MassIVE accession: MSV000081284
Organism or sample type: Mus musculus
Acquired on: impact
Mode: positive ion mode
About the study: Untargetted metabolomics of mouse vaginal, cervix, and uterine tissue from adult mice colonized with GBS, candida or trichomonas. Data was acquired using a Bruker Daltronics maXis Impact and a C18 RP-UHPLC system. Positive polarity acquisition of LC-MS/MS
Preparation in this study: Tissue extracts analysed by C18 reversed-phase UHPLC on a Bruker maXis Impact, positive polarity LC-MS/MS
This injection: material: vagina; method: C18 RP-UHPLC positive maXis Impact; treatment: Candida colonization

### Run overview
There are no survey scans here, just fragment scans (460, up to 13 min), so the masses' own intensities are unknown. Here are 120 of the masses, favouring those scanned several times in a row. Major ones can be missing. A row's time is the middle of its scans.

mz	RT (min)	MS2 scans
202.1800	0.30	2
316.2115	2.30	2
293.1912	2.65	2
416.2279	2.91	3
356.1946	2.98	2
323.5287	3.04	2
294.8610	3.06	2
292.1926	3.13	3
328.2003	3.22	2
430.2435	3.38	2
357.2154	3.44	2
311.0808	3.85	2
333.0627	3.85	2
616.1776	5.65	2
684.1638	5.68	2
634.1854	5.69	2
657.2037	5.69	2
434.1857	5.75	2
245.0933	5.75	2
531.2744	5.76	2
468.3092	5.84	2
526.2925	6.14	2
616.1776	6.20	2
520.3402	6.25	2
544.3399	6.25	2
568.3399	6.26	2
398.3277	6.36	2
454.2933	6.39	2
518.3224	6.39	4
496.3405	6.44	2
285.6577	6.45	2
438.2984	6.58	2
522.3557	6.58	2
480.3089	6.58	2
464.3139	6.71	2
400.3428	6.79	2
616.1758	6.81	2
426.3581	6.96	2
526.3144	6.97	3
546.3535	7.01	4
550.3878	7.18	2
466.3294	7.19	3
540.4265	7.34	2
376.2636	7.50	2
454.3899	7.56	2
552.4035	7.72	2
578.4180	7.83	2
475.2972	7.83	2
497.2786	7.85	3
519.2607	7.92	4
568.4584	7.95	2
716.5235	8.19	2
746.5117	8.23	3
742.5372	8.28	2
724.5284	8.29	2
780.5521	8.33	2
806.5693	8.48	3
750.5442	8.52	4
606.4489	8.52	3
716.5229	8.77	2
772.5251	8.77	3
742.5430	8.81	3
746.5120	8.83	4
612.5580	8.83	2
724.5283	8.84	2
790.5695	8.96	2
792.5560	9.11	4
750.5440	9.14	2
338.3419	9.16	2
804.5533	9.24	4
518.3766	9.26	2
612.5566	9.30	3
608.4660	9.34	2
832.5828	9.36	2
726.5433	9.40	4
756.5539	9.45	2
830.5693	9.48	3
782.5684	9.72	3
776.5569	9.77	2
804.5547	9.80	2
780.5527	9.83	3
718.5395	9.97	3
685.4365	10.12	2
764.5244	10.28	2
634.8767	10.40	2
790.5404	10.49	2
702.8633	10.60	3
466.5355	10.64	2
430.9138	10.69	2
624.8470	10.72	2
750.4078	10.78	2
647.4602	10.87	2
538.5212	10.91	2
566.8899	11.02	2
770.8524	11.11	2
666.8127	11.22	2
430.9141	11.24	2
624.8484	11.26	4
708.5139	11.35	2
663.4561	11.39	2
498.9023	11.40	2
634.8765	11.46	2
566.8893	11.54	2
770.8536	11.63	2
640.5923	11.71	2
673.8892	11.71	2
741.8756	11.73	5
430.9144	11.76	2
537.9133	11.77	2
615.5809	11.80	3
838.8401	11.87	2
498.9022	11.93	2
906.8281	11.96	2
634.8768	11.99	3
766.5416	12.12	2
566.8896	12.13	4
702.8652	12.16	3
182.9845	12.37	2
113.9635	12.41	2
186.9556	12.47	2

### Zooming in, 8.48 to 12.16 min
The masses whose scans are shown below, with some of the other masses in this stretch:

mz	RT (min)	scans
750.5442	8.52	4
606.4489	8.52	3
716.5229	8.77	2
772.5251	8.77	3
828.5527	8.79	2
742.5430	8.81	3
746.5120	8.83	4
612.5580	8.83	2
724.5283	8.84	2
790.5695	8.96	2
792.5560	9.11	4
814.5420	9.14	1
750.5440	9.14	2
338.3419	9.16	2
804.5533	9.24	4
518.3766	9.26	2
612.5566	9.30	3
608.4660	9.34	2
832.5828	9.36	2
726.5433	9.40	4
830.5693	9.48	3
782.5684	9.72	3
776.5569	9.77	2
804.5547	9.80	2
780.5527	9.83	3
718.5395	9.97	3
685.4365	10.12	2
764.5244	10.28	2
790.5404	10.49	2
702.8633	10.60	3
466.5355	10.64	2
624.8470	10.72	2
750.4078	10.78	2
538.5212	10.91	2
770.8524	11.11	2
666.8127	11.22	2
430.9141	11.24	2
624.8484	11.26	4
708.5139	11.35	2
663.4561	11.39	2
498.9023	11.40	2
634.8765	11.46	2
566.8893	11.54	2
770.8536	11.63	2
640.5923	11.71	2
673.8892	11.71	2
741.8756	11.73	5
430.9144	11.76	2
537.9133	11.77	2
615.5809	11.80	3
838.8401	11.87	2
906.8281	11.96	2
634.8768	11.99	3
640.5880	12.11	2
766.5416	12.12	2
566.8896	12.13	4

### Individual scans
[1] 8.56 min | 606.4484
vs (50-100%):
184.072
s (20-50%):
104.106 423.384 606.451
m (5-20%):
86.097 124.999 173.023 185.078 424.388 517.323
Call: lysophosphatidylcholine; LPC 24:1; C32H64NO7P; [M+H]+. Double-bond position and branching are not determined.
Peak assignments:
- m/z 86.097 C5H12N+
- m/z 104.106 C5H14NO+
- m/z 124.999 C2H6O4P+
- m/z 423.384 C27H51O3+ loss of C5H14NO4P
- m/z 606.451 C32H65NO7P+ precursor

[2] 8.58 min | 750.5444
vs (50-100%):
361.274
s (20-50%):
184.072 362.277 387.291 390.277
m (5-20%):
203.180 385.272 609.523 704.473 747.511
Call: Composition C43H77NO7P+; not identified further.
Peak assignments:
- m/z 203.180 C15H23+
- m/z 361.274 C23H37O3+
- m/z 390.277 C20H41NO4P+
- m/z 609.523 C41H69O3+ loss of C2H8NO4P

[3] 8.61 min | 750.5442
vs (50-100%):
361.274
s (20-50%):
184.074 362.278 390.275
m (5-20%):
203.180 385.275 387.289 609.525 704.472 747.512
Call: Composition C43H77NO7P+; not identified further.
Peak assignments:
- m/z 184.074 C5H15NO4P+
- m/z 203.180 C15H23+
- m/z 361.274 C23H37O3+
- m/z 385.275 C25H37O3+
- m/z 387.289 C25H39O3+
- m/z 390.275 C24H38O4+•
- m/z 609.525 C41H69O3+ loss of C2H8NO4P

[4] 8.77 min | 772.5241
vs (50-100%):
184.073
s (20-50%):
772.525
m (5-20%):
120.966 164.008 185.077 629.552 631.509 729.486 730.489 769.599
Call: Composition C43H76NNaO7P+; not identified further. Class: Glycerophospholipids. Another ion of the same compound would help confirm this.
Peak assignments:
- m/z 164.008 C2H8NNaO4P+
- m/z 629.552 C41H73O4+ loss of C2H3NNaO3P
- m/z 729.486 C41H71NaO7P+ loss of C2H5N
- m/z 772.525 C43H76NNaO7P+ precursor

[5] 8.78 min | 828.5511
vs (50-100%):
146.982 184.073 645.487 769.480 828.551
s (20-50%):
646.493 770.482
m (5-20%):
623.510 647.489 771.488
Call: Composition C46H80NNaO8P+; not identified further.
Peak assignments:
- m/z 146.982 C2H5NaO4P+
- m/z 769.480 C43H71NaO8P+ loss of C3H9N
- m/z 828.551 C46H80NNaO8P+ precursor

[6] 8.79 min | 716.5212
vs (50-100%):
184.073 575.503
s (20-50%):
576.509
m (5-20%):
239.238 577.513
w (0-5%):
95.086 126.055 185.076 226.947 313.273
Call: Composition C39H75NO8P+; not identified further.
Peak assignments:
- m/z 184.073 C5H15NO4P+
- m/z 313.273 C19H37O3+
- m/z 575.503 C37H67O4+ loss of C2H8NO4P

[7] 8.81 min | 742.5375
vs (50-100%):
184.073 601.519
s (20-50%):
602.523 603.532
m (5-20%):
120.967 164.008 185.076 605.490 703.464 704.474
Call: Composition C41H77NO8P+; not identified further.
Peak assignments:
- m/z 184.073 C5H15NO4P+
- m/z 601.519 C39H69O4+ loss of C2H8NO4P
- m/z 605.490 C34H70O6P+ loss of C7H7NO2

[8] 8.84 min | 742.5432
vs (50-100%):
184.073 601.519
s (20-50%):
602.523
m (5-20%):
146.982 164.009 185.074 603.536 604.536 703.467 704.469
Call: Composition C41H77NO8P+; not identified further.
Peak assignments:
- m/z 184.073 C5H15NO4P+
- m/z 601.519 C39H69O4+ loss of C2H8NO4P
- m/z 603.536 C39H71O4+ loss of C2H6NO4P

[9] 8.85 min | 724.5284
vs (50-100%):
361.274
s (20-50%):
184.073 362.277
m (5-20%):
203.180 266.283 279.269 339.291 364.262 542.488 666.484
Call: Composition C41H75NO7P+; not identified further. Class: Glycerophospholipids.
Peak assignments:
- m/z 184.073 C5H15NO4P+
- m/z 203.180 C15H23+
- m/z 266.283 C18H36N+
- m/z 279.269 C19H35O+
- m/z 339.291 C21H39O3+
- m/z 361.274 C23H37O3+
- m/z 666.484 C38H69NO6P+ loss of C3H6O

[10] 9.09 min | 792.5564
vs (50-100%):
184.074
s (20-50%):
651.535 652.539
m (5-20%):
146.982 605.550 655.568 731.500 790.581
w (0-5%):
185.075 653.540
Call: Composition C45H79NO8P+; not identified further.
Peak assignments:
- m/z 184.074 C5H15NO4P+
- m/z 605.550 C39H73O4+ loss of C6H6NO4P
- m/z 651.535 C43H71O4+ loss of C2H8NO4P
- m/z 655.568 C43H75O4+ loss of C2H4NO4P
- m/z 731.500 C43H72O7P+ loss of C2H7NO

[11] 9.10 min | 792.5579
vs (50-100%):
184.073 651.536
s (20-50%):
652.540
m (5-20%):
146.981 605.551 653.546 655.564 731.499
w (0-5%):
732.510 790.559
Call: Composition C45H79NO8P+; not identified further. Class: Glycerophospholipids.
Peak assignments:
- m/z 184.073 C5H15NO4P+
- m/z 605.551 C39H73O4+ loss of C6H6NO4P
- m/z 651.536 C43H71O4+ loss of C2H8NO4P
- m/z 655.564 C43H75O4+ loss of C2H4NO4P
- m/z 731.499 C43H72O7P+ loss of C2H7NO

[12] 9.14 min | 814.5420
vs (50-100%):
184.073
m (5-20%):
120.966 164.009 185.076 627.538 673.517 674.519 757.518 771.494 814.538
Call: Formula only (level 4): ion C47H77NO8P+; adduct uncertain.
Peak assignments:
- m/z 184.073 C5H15NO4P+
- m/z 627.538 C44H69NO+•
- m/z 757.518 C45H74O7P+ loss of C2H3NO
- m/z 771.494 C45H72O8P+ loss of C2H5N
- m/z 814.538 C47H77NO8P+ precursor

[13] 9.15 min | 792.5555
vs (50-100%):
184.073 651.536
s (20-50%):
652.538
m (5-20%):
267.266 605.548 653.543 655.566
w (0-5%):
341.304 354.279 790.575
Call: Composition C45H79NO8P+; not identified further. Class: Glycerophospholipids.
Peak assignments:
- m/z 184.073 C5H15NO4P+
- m/z 341.304 C21H41O3+
- m/z 354.279 C24H36NO+
- m/z 605.548 C39H73O4+ loss of C6H6NO4P
- m/z 651.536 C43H71O4+ loss of C2H8NO4P
- m/z 655.566 C43H75O4+ loss of C2H4NO4P

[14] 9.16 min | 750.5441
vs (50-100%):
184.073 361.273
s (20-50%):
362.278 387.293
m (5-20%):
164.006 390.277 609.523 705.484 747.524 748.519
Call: Composition C43H77NO7P+; not identified further.
Peak assignments:
- m/z 184.073 C5H15NO4P+
- m/z 361.273 C23H37O3+
- m/z 387.293 C28H37N+•
- m/z 390.277 C20H41NO4P+
- m/z 609.523 C41H69O3+ loss of C2H8NO4P
- m/z 705.484 C41H70O7P+ loss of C2H7N

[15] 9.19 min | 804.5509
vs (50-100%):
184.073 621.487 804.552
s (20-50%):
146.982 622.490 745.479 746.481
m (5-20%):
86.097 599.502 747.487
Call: Composition C44H80NNaO8P+; not identified further. Class: Glycerophospholipids.
Peak assignments:
- m/z 86.097 C5H12N+
- m/z 146.982 C2H5NaO4P+
- m/z 745.479 C41H71NaO8P+ loss of C3H9N
- m/z 804.552 C44H80NNaO8P+ precursor

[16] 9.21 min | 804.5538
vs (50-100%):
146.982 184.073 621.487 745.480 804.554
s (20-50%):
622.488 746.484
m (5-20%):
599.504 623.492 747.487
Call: Composition C44H80NNaO8P+; not identified further.
Peak assignments:
- m/z 146.982 C2H5NaO4P+
- m/z 745.480 C41H71NaO8P+ loss of C3H9N
- m/z 804.554 C44H80NNaO8P+ precursor

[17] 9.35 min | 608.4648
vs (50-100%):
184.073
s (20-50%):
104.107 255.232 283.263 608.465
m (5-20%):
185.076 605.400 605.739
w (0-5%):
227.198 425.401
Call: LPC 24:0, C32H66NO7P, [M+H]+; lysophosphatidylcholine by its class-specific fragments.
Peak assignments:
- m/z 104.107 C5H14NO+
- m/z 184.073 C5H15NO4P+
- m/z 255.232 C16H31O2+
- m/z 283.263 C18H35O2+
- m/z 425.401 C27H53O3+ loss of C5H14NO4P
- m/z 608.465 C32H67NO7P+ precursor

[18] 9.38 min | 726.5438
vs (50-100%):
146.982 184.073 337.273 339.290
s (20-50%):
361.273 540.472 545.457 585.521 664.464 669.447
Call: Composition C41H77NO7P+; not identified further.
Peak assignments:
- m/z 184.073 C5H15NO4P+
- m/z 337.273 C21H37O3+
- m/z 339.290 C21H39O3+
- m/z 361.273 C23H37O3+
- m/z 545.457 C35H61O4+ loss of C6H16NO3P

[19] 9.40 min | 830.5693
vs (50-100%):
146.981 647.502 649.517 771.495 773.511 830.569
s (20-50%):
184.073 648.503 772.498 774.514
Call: Lipid PC 38:5 (C46H82NO8P, [M+Na]+); chains and positions are not fixed.
Peak assignments:
- m/z 146.981 C2H5NaO4P+
- m/z 771.495 C43H73NaO8P+ loss of C3H9N
- m/z 772.498 C43H74NaO8P+•
- m/z 773.511 C43H75NaO8P+ loss of C3H7N
- m/z 830.569 C46H82NNaO8P+ precursor

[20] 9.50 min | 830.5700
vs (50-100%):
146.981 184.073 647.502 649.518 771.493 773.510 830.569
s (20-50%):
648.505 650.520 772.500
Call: Lipid PC 38:5 (C46H82NO8P, [M+Na]+); chains and positions are not fixed.
Peak assignments:
- m/z 146.981 C2H5NaO4P+
- m/z 771.493 C43H73NaO8P+ loss of C3H9N
- m/z 772.500 C43H74NaO8P+•
- m/z 773.510 C43H75NaO8P+ loss of C3H7N
- m/z 830.569 C46H82NNaO8P+ precursor

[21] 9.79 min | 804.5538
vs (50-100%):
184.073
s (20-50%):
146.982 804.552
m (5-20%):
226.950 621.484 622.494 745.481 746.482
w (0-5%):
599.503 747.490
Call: Lipid PC 38:7 (C46H78NO8P, [M+H]+); chains and positions are not fixed.
Peak assignments:
- m/z 184.073 C5H15NO4P+
- m/z 621.484 C34H70O7P+ loss of C12H9NO
- m/z 622.494 C37H69NO4P+ loss of C9H10O4
- m/z 745.481 C43H70O8P+ loss of C3H9N
- m/z 804.552 C46H79NO8P+ precursor

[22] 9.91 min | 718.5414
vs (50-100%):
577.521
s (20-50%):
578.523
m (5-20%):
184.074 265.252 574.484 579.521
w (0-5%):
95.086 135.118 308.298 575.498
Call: Composition C39H77NO8P+; not identified further.
Peak assignments:
- m/z 95.086 C7H11+
- m/z 184.074 C5H15NO4P+
- m/z 265.252 C18H33O+
- m/z 574.484 C36H64NO4+
- m/z 577.521 C37H69O4+ loss of C2H8NO4P

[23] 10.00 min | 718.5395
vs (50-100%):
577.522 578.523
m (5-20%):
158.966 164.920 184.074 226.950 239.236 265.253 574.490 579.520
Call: Composition C39H77NO8P+; not identified further.
Peak assignments:
- m/z 184.074 C5H15NO4P+
- m/z 239.236 C16H31O+
- m/z 265.253 C18H33O+
- m/z 577.522 C37H69O4+ loss of C2H8NO4P

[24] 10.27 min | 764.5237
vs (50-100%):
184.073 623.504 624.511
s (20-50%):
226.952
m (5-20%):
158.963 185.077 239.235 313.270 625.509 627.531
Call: Composition C43H75NO8P+; not identified further. Class: Glycerophospholipids.
Peak assignments:
- m/z 184.073 C5H15NO4P+
- m/z 623.504 C41H67O4+ loss of C2H8NO4P
- m/z 624.511 C37H71NO4P+ loss of C6H4O4

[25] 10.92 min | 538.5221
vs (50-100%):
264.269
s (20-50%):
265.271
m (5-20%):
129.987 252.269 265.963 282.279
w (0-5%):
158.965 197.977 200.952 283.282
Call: Level 3: Cer 18:1;O2/16:0 | C34H67NO3 | [M+H]+.
Peak assignments:
- m/z 252.269 C17H34N+
- m/z 264.269 C18H34N+
- m/z 282.279 C18H36NO+

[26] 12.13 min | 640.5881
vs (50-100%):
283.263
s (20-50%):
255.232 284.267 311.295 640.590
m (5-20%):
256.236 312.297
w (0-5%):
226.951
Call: Ion formula probably C39H78NO5+.
Peak assignments:
- m/z 255.232 C16H31O2+
- m/z 283.263 C18H35O2+
- m/z 311.295 C20H39O2+
- m/z 640.590 C39H78NO5+ precursor

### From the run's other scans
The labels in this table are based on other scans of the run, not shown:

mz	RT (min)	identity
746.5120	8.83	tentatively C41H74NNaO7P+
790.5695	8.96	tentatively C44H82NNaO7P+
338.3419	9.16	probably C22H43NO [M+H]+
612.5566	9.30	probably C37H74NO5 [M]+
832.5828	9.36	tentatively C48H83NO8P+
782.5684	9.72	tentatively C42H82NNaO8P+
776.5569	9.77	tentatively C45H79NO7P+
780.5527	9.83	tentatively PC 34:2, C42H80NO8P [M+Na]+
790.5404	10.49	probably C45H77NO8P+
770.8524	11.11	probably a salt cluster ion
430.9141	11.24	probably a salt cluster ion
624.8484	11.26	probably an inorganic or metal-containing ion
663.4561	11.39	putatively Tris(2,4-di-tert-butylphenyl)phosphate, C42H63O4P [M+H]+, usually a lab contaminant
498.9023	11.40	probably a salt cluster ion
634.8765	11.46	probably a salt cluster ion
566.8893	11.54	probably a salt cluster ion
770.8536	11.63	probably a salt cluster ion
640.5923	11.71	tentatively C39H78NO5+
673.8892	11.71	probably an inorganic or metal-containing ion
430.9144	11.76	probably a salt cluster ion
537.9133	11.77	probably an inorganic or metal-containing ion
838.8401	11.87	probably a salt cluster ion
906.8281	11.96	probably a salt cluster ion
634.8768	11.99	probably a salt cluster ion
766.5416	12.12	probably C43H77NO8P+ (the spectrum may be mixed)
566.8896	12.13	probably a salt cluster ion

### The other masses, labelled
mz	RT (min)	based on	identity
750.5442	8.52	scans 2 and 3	C43H77NO7P+
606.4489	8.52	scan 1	LPC 24:1, C32H64NO7P [M+H]+
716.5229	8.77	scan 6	C39H75NO8P+
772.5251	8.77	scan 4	probably C43H76NNaO7P+
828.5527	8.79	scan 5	C46H80NNaO8P+
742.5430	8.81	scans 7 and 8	C41H77NO8P+
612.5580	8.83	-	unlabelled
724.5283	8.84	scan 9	C41H75NO7P+
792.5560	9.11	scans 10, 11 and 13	C45H79NO8P+
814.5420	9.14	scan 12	C47H77NO8P+
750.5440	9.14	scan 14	C43H77NO7P+
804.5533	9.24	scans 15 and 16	C44H80NNaO8P+
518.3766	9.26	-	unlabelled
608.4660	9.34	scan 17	LPC 24:0, C32H66NO7P [M+H]+
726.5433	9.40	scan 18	C41H77NO7P+
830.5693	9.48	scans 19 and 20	PC 38:5, C46H82NO8P [M+Na]+
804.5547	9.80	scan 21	PC 38:7, C46H78NO8P [M+H]+
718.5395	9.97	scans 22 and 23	C39H77NO8P+
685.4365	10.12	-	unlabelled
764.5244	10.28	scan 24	C43H75NO8P+
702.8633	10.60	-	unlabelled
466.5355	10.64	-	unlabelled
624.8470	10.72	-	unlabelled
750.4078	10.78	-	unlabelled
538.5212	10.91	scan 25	Cer 18:1;O2/16:0, C34H67NO3 [M+H]+
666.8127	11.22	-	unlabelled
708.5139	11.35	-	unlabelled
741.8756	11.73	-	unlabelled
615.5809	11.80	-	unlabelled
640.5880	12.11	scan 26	tentatively C39H78NO5+